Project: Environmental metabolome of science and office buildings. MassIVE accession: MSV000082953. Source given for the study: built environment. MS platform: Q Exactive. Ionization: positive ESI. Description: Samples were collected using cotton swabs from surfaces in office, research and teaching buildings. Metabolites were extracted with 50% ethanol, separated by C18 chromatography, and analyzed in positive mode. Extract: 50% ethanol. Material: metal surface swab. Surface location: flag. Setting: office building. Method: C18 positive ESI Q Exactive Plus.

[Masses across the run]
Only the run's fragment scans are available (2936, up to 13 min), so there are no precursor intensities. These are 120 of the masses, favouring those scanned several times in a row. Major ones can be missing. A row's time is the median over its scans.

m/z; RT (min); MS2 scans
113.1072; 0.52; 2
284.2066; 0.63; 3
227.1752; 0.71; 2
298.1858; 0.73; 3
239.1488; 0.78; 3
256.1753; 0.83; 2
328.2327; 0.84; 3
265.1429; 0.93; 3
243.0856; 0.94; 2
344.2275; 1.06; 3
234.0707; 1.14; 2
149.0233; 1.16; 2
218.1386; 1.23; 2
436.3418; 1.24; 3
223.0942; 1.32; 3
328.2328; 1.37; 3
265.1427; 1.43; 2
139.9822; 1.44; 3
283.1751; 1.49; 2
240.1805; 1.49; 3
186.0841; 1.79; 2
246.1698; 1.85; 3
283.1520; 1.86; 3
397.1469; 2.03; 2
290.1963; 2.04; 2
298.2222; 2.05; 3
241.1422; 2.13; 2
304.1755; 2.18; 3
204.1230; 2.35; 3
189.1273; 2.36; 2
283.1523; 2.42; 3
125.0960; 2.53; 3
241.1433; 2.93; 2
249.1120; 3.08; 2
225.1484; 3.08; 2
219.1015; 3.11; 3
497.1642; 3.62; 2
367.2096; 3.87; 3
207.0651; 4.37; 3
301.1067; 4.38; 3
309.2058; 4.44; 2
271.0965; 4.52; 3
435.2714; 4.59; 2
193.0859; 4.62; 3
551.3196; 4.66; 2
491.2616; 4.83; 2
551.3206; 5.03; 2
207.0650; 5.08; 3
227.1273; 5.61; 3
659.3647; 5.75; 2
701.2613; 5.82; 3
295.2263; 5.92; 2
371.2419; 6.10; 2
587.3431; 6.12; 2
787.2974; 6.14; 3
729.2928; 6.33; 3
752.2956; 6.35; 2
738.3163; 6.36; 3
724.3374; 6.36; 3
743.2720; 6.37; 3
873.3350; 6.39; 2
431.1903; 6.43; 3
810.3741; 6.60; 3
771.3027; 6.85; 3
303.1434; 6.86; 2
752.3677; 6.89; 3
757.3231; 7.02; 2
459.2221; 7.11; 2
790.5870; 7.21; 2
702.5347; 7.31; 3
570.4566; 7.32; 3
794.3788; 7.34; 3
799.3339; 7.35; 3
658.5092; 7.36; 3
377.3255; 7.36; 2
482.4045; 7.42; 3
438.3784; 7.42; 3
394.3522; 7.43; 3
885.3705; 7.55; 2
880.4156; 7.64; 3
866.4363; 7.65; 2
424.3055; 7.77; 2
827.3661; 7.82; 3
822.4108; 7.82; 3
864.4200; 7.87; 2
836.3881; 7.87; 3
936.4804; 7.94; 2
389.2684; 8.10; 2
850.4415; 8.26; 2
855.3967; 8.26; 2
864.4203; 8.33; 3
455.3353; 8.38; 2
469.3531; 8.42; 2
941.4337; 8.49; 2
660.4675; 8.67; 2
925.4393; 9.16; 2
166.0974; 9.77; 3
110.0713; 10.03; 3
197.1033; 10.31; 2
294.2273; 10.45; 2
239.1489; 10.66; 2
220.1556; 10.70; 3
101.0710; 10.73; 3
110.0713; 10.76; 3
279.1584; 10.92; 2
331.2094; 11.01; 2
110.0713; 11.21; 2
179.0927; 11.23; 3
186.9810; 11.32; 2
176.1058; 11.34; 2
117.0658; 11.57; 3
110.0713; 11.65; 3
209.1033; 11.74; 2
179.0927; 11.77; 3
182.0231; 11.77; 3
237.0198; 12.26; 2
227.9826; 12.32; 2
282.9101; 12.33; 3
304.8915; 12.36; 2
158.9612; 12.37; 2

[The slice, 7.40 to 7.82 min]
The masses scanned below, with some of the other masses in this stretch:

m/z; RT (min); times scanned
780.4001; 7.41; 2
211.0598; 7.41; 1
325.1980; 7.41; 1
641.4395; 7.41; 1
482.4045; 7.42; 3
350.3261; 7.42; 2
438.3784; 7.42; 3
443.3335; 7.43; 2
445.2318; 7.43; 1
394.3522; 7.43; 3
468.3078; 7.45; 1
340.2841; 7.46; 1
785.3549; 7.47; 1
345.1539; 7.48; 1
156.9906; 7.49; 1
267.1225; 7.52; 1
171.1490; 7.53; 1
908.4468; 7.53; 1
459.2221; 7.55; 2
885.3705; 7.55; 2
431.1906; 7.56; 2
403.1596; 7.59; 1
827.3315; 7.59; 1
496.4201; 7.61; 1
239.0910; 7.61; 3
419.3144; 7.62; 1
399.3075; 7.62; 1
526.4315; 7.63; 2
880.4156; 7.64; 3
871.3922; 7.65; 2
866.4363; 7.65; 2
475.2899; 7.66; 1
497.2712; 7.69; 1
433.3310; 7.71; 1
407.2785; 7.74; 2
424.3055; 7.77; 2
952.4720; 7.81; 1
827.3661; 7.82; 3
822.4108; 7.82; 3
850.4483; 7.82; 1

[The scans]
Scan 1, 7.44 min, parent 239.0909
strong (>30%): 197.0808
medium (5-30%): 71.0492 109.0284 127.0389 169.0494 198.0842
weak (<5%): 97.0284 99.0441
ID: Composition C12H15O5+; not identified further. (p = 1.00).
Assigned peaks:
197.0808 C10H13O4+
169.0494 C8H9O4+
127.0389 C6H7O3+
109.0284 C6H5O2+
71.0492 C4H7O+

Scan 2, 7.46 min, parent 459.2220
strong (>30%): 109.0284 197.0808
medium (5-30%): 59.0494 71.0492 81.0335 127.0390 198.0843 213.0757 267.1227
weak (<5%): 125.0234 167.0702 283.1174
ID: Composition C22H35O10+; not identified further. (p = 0.95).
Assigned peaks:
283.1174 C14H19O6+
267.1227 C14H19O5+
213.0757 C10H13O5+
197.0808 C10H13O4+
167.0702 C9H11O3+
127.0390 C6H7O3+
125.0234 C6H5O3+
109.0284 C6H5O2+
81.0335 C5H5O+
71.0492 C4H7O+
59.0494 C3H7O+

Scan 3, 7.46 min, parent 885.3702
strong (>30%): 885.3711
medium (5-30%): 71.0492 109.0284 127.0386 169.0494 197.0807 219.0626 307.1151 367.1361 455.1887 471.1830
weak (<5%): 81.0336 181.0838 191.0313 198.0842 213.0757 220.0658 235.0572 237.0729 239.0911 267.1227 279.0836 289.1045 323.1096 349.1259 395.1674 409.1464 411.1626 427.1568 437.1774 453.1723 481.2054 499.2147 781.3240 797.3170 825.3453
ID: Ion C40H62NaO20+, likely [M+Na]+ of C40H62O20; structure open. (p = 0.90).
Assigned peaks:
885.3711 precursor
797.3170 C36H54NaO18+
781.3240 C36H54NaO17+
499.2147 C22H36NaO11+
471.1830 C20H32NaO11+
455.1887 C20H32NaO10+
453.1723 C20H30NaO10+
437.1774 C20H30NaO9+
427.1568 C18H28NaO10+
411.1626 C18H28NaO9+
409.1464 C18H26NaO9+
395.1674 C18H28NaO8+
367.1361 C16H24NaO8+
349.1259 C16H22NaO7+
323.1096 C14H20NaO7+
307.1151 C14H20NaO6+
289.1045 C14H18NaO5+
279.0836 C12H16NaO6+
267.1227 C14H19O5+
239.0911 C12H15O5+
237.0729 C10H14NaO5+
235.0572 C10H12NaO5+
219.0626 C10H12NaO4+
213.0757 C10H13O5+
197.0807 C10H13O4+
191.0313 C8H8NaO4+
181.0838 C8H14NaO3+
169.0494 C8H9O4+
127.0386 C6H7O3+
109.0284 C6H5O2+
81.0336 C5H5O+
71.0492 C4H7O+

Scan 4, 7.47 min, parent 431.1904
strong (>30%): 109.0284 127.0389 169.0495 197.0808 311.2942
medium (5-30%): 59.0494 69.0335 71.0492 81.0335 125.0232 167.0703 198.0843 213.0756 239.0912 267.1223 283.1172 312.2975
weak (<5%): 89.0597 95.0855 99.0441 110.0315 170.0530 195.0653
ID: Ion formula probably C20H31O10+. (p = 0.78).
Assigned peaks:
283.1172 C14H19O6+
267.1223 C14H19O5+
239.0912 C12H15O5+
213.0756 C10H13O5+
197.0808 C10H13O4+
195.0653 C10H11O4+
169.0495 C8H9O4+
167.0703 C9H11O3+
127.0389 C6H7O3+
125.0232 C6H5O3+
109.0284 C6H5O2+
99.0441 C5H7O2+
81.0335 C5H5O+
71.0492 C4H7O+
69.0335 C4H5O+
59.0494 C3H7O+

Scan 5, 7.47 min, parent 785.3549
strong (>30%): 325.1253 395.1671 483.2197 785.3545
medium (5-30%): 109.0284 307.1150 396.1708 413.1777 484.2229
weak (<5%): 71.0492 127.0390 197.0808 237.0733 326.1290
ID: Ion C36H58NaO17+, likely [M+Na]+ of C36H58O17; structure open. Another ion of the same compound would help confirm this. (p = 0.91).
Assigned peaks:
785.3545 precursor
483.2197 C22H36NaO10+
413.1777 C18H30NaO9+
395.1671 C18H28NaO8+
325.1253 C14H22NaO7+
307.1150 C14H20NaO6+
127.0390 C6H7O3+
109.0284 C6H5O2+
71.0492 C4H7O+

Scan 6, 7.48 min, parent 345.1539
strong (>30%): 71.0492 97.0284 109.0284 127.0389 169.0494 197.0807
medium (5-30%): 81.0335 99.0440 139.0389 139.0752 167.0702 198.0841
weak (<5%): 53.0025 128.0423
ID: Ion formula probably C16H25O8+. (p = 0.81).
Assigned peaks:
197.0807 C10H13O4+
169.0494 C8H9O4+
167.0702 C9H11O3+
139.0752 C8H11O2+
139.0389 C7H7O3+
127.0389 C6H7O3+
109.0284 C6H5O2+
99.0440 C5H7O2+
97.0284 C5H5O2+
81.0335 C5H5O+
71.0492 C4H7O+

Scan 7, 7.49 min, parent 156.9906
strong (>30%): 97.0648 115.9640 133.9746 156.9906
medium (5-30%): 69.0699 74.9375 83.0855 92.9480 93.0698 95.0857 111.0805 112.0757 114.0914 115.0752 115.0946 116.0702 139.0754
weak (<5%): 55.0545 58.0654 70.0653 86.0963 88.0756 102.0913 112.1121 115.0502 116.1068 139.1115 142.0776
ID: Likely inorganic or metal-containing ion. This scan alone may not settle the call. (p = 0.78)

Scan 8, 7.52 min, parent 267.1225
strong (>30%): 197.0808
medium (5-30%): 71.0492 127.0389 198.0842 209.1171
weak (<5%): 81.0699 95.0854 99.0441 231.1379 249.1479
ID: Ion C14H19O5+, likely [M+H]+ of C14H18O5; structure open. (p = 0.86).
Assigned peaks:
209.1171 C12H17O3+
197.0808 C10H13O4+
127.0389 C6H7O3+
99.0441 C5H7O2+
95.0854 C7H11+
71.0492 C4H7O+

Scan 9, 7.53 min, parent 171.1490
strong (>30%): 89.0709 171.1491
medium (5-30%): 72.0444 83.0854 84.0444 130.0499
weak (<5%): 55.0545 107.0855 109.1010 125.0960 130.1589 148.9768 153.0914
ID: Ion C9H19N2O+, likely [M+H]+ of C9H18N2O; structure open. (p = 0.92).
Assigned peaks:
171.1491 precursor
89.0709 C3H9N2O+
84.0444 C4H6NO+
83.0854 C6H11+
72.0444 C3H6NO+
55.0545 C4H7+
Ranked candidates for C9H18N2O [M+H]+:
3-Cyclohexyl-1,1-dimethylurea, CN(C)C(=O)NC1CCCCC1 (0.14)
none of these (0.86)

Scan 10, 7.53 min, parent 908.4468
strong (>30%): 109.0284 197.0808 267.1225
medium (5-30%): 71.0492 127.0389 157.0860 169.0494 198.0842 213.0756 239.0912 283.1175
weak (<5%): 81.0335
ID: Ion formula probably C42H70NO20+. (p = 0.51).
Assigned peaks:
283.1175 C14H19O6+
267.1225 C14H19O5+
239.0912 C12H15O5+
213.0756 C10H13O5+
197.0808 C10H13O4+
169.0494 C8H9O4+
157.0860 C8H13O3+
127.0389 C6H7O3+
109.0284 C6H5O2+
71.0492 C4H7O+

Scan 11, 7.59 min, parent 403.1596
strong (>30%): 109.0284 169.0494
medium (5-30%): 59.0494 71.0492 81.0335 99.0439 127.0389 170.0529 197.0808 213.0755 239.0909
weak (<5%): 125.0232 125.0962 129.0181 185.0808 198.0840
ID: Ion C18H27O10+, likely [M+H]+ of C18H26O10; structure open. (p = 0.85).
Assigned peaks:
239.0909 C12H15O5+
213.0755 C10H13O5+
197.0808 C10H13O4+
169.0494 C8H9O4+
129.0181 C5H5O4+
127.0389 C6H7O3+
125.0232 C6H5O3+
109.0284 C6H5O2+
99.0439 C5H7O2+
81.0335 C5H5O+
71.0492 C4H7O+
59.0494 C3H7O+

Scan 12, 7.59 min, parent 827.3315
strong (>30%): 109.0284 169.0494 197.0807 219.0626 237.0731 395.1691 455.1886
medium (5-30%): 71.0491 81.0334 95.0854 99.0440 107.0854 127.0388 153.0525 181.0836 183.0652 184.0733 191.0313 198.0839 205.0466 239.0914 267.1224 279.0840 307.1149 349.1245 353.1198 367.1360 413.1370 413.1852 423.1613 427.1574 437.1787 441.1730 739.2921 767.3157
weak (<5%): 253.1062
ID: Fragments with one fitting formula: 169.0494 C8H9O4+, 127.0388 C6H7O3+, 109.0284 C6H5O2+, 107.0854 C8H11+, 99.0440 C5H7O2+, 95.0854 C7H11+, 81.0334 C5H5O+, 71.0491 C4H7O+. No confident formula. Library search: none.

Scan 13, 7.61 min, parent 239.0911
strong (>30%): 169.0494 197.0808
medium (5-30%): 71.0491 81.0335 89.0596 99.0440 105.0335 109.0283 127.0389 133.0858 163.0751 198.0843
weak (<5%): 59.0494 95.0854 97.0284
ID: Ion C12H15O5+, likely [M+H]+ of C12H14O5; structure open. (p = 0.96).
Assigned peaks:
197.0808 C10H13O4+
169.0494 C8H9O4+
163.0751 C10H11O2+
127.0389 C6H7O3+
109.0283 C6H5O2+
105.0335 C7H5O+
99.0440 C5H7O2+
89.0596 C4H9O2+
81.0335 C5H5O+
71.0491 C4H7O+

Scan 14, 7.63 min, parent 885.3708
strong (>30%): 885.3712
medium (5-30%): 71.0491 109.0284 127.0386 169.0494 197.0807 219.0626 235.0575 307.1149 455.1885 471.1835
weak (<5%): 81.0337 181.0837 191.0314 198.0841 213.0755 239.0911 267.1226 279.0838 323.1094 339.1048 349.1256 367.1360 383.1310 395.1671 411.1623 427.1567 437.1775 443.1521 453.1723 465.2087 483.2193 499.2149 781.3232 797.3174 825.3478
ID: Ion C40H62NaO20+, likely [M+Na]+ of C40H62O20; structure open. (p = 0.90).
Assigned peaks:
885.3712 precursor
797.3174 C36H54NaO18+
781.3232 C36H54NaO17+
499.2149 C22H36NaO11+
483.2193 C22H36NaO10+
471.1835 C20H32NaO11+
465.2087 C22H34NaO9+
455.1885 C20H32NaO10+
453.1723 C20H30NaO10+
443.1521 C18H28NaO11+
437.1775 C20H30NaO9+
427.1567 C18H28NaO10+
411.1623 C18H28NaO9+
395.1671 C18H28NaO8+
383.1310 C16H24NaO9+
367.1360 C16H24NaO8+
349.1256 C16H22NaO7+
339.1048 C14H20NaO8+
323.1094 C14H20NaO7+
307.1149 C14H20NaO6+
279.0838 C12H16NaO6+
267.1226 C14H19O5+
239.0911 C12H15O5+
235.0575 C10H12NaO5+
219.0626 C10H12NaO4+
213.0755 C10H13O5+
197.0807 C10H13O4+
191.0314 C8H8NaO4+
181.0837 C8H14NaO3+
169.0494 C8H9O4+
127.0386 C6H7O3+
109.0284 C6H5O2+
81.0337 C5H5O+
71.0491 C4H7O+

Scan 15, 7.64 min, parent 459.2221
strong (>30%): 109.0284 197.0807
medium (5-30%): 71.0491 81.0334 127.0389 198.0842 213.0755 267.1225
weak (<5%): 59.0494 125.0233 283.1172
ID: Composition C22H35O10+; not identified further. (p = 0.95).
Assigned peaks:
267.1225 C14H19O5+
213.0755 C10H13O5+
197.0807 C10H13O4+
127.0389 C6H7O3+
109.0284 C6H5O2+
81.0334 C5H5O+
71.0491 C4H7O+
59.0494 C3H7O+

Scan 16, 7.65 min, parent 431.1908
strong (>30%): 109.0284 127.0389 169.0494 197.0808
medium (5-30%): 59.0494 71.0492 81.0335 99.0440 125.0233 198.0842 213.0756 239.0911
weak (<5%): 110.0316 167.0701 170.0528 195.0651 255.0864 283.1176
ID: Ion formula probably C20H31O10+. (p = 0.78).
Assigned peaks:
239.0911 C12H15O5+
213.0756 C10H13O5+
197.0808 C10H13O4+
169.0494 C8H9O4+
167.0701 C9H11O3+
127.0389 C6H7O3+
125.0233 C6H5O3+
109.0284 C6H5O2+
99.0440 C5H7O2+
81.0335 C5H5O+
71.0492 C4H7O+
59.0494 C3H7O+

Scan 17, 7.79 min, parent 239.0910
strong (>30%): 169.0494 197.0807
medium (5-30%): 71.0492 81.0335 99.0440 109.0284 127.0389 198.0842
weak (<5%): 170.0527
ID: Composition C12H15O5+; not identified further. (p = 1.00).
Assigned peaks:
197.0807 C10H13O4+
169.0494 C8H9O4+
127.0389 C6H7O3+
109.0284 C6H5O2+
99.0440 C5H7O2+
81.0335 C5H5O+
71.0492 C4H7O+

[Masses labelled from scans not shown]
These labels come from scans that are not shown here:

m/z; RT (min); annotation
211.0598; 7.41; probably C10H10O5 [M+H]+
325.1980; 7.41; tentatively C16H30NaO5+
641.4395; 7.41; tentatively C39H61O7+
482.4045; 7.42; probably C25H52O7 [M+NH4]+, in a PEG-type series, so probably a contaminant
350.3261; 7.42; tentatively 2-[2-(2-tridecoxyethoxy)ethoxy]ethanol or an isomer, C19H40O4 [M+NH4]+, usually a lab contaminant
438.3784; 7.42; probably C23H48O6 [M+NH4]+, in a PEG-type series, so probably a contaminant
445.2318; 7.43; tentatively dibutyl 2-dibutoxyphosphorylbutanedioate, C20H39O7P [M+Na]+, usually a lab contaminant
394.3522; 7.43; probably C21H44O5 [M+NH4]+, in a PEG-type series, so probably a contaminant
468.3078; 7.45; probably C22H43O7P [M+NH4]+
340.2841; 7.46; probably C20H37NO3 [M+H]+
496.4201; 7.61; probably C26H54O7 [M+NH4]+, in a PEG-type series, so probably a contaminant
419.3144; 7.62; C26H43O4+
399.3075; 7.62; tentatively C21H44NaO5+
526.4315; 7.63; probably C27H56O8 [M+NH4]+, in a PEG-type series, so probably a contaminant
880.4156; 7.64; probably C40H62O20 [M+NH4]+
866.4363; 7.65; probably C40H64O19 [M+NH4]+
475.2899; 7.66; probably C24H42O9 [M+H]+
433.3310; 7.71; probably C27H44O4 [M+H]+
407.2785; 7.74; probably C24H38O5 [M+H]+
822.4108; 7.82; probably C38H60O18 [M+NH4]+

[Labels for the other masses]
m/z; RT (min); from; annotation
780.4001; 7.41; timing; probably [M+NH4]+ of the molecule that gives 785.3549 (C36H58O17)
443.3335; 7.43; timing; probably [M+Na]+ of the molecule that gives 438.3784 (C23H48O6), in a PEG-type series, so probably a contaminant
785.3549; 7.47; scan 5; probably C36H58O17 [M+Na]+
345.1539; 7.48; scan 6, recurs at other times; tentatively C16H25O8+ (perhaps background, or a peak's tail)
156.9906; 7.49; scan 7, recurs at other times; probably an inorganic or metal-containing ion (perhaps background, or a peak's tail)
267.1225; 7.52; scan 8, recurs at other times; probably C14H18O5 [M+H]+ (perhaps background, or a peak's tail)
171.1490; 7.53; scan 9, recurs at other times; probably C9H18N2O [M+H]+ (perhaps background, or a peak's tail)
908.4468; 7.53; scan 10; tentatively C42H70NO20+
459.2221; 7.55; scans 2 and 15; C22H35O10+
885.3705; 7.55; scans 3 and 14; probably C40H62O20 [M+Na]+
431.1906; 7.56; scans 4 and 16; tentatively C20H31O10+
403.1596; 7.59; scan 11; probably C18H26O10 [M+H]+
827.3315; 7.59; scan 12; unlabelled
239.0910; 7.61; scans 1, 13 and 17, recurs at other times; probably C12H14O5 [M+H]+ (perhaps background, or a peak's tail)
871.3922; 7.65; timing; probably [M+Na]+ of the molecule that gives 866.4363 (C40H64O19)
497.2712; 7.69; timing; probably [M+Na]+ of the molecule that gives 475.2899 (C24H42O9)
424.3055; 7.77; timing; probably [M+NH4]+ of the molecule that gives 407.2785 (C24H38O5)
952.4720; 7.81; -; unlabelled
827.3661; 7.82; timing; probably [M+Na]+ of the molecule that gives 822.4108 (C38H60O18)
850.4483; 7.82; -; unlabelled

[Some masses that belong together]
- At 7.42 min, 2 masses probably come from one molecule, C23H48O6, in a PEG-type series, so probably a contaminant: 438.3784 [M+NH4]+ and 443.3335 [M+Na]+.
- At 7.47 min, 2 masses probably come from one molecule, C36H58O17: 785.3549 [M+Na]+ and 780.4001 [M+NH4]+.
- At 7.65 min, 2 masses probably come from one molecule, C40H64O19: 866.4363 [M+NH4]+ and 871.3922 [M+Na]+.
- At 7.66 min, 2 masses probably come from one molecule, C24H42O9: 475.2899 [M+H]+ and 497.2712 [M+Na]+.
- At 7.74 min, 2 masses probably come from one molecule, C24H38O5: 407.2785 [M+H]+ and 424.3055 [M+NH4]+.
- At 7.82 min, 2 masses probably come from one molecule, C38H60O18: 822.4108 [M+NH4]+ and 827.3661 [M+Na]+.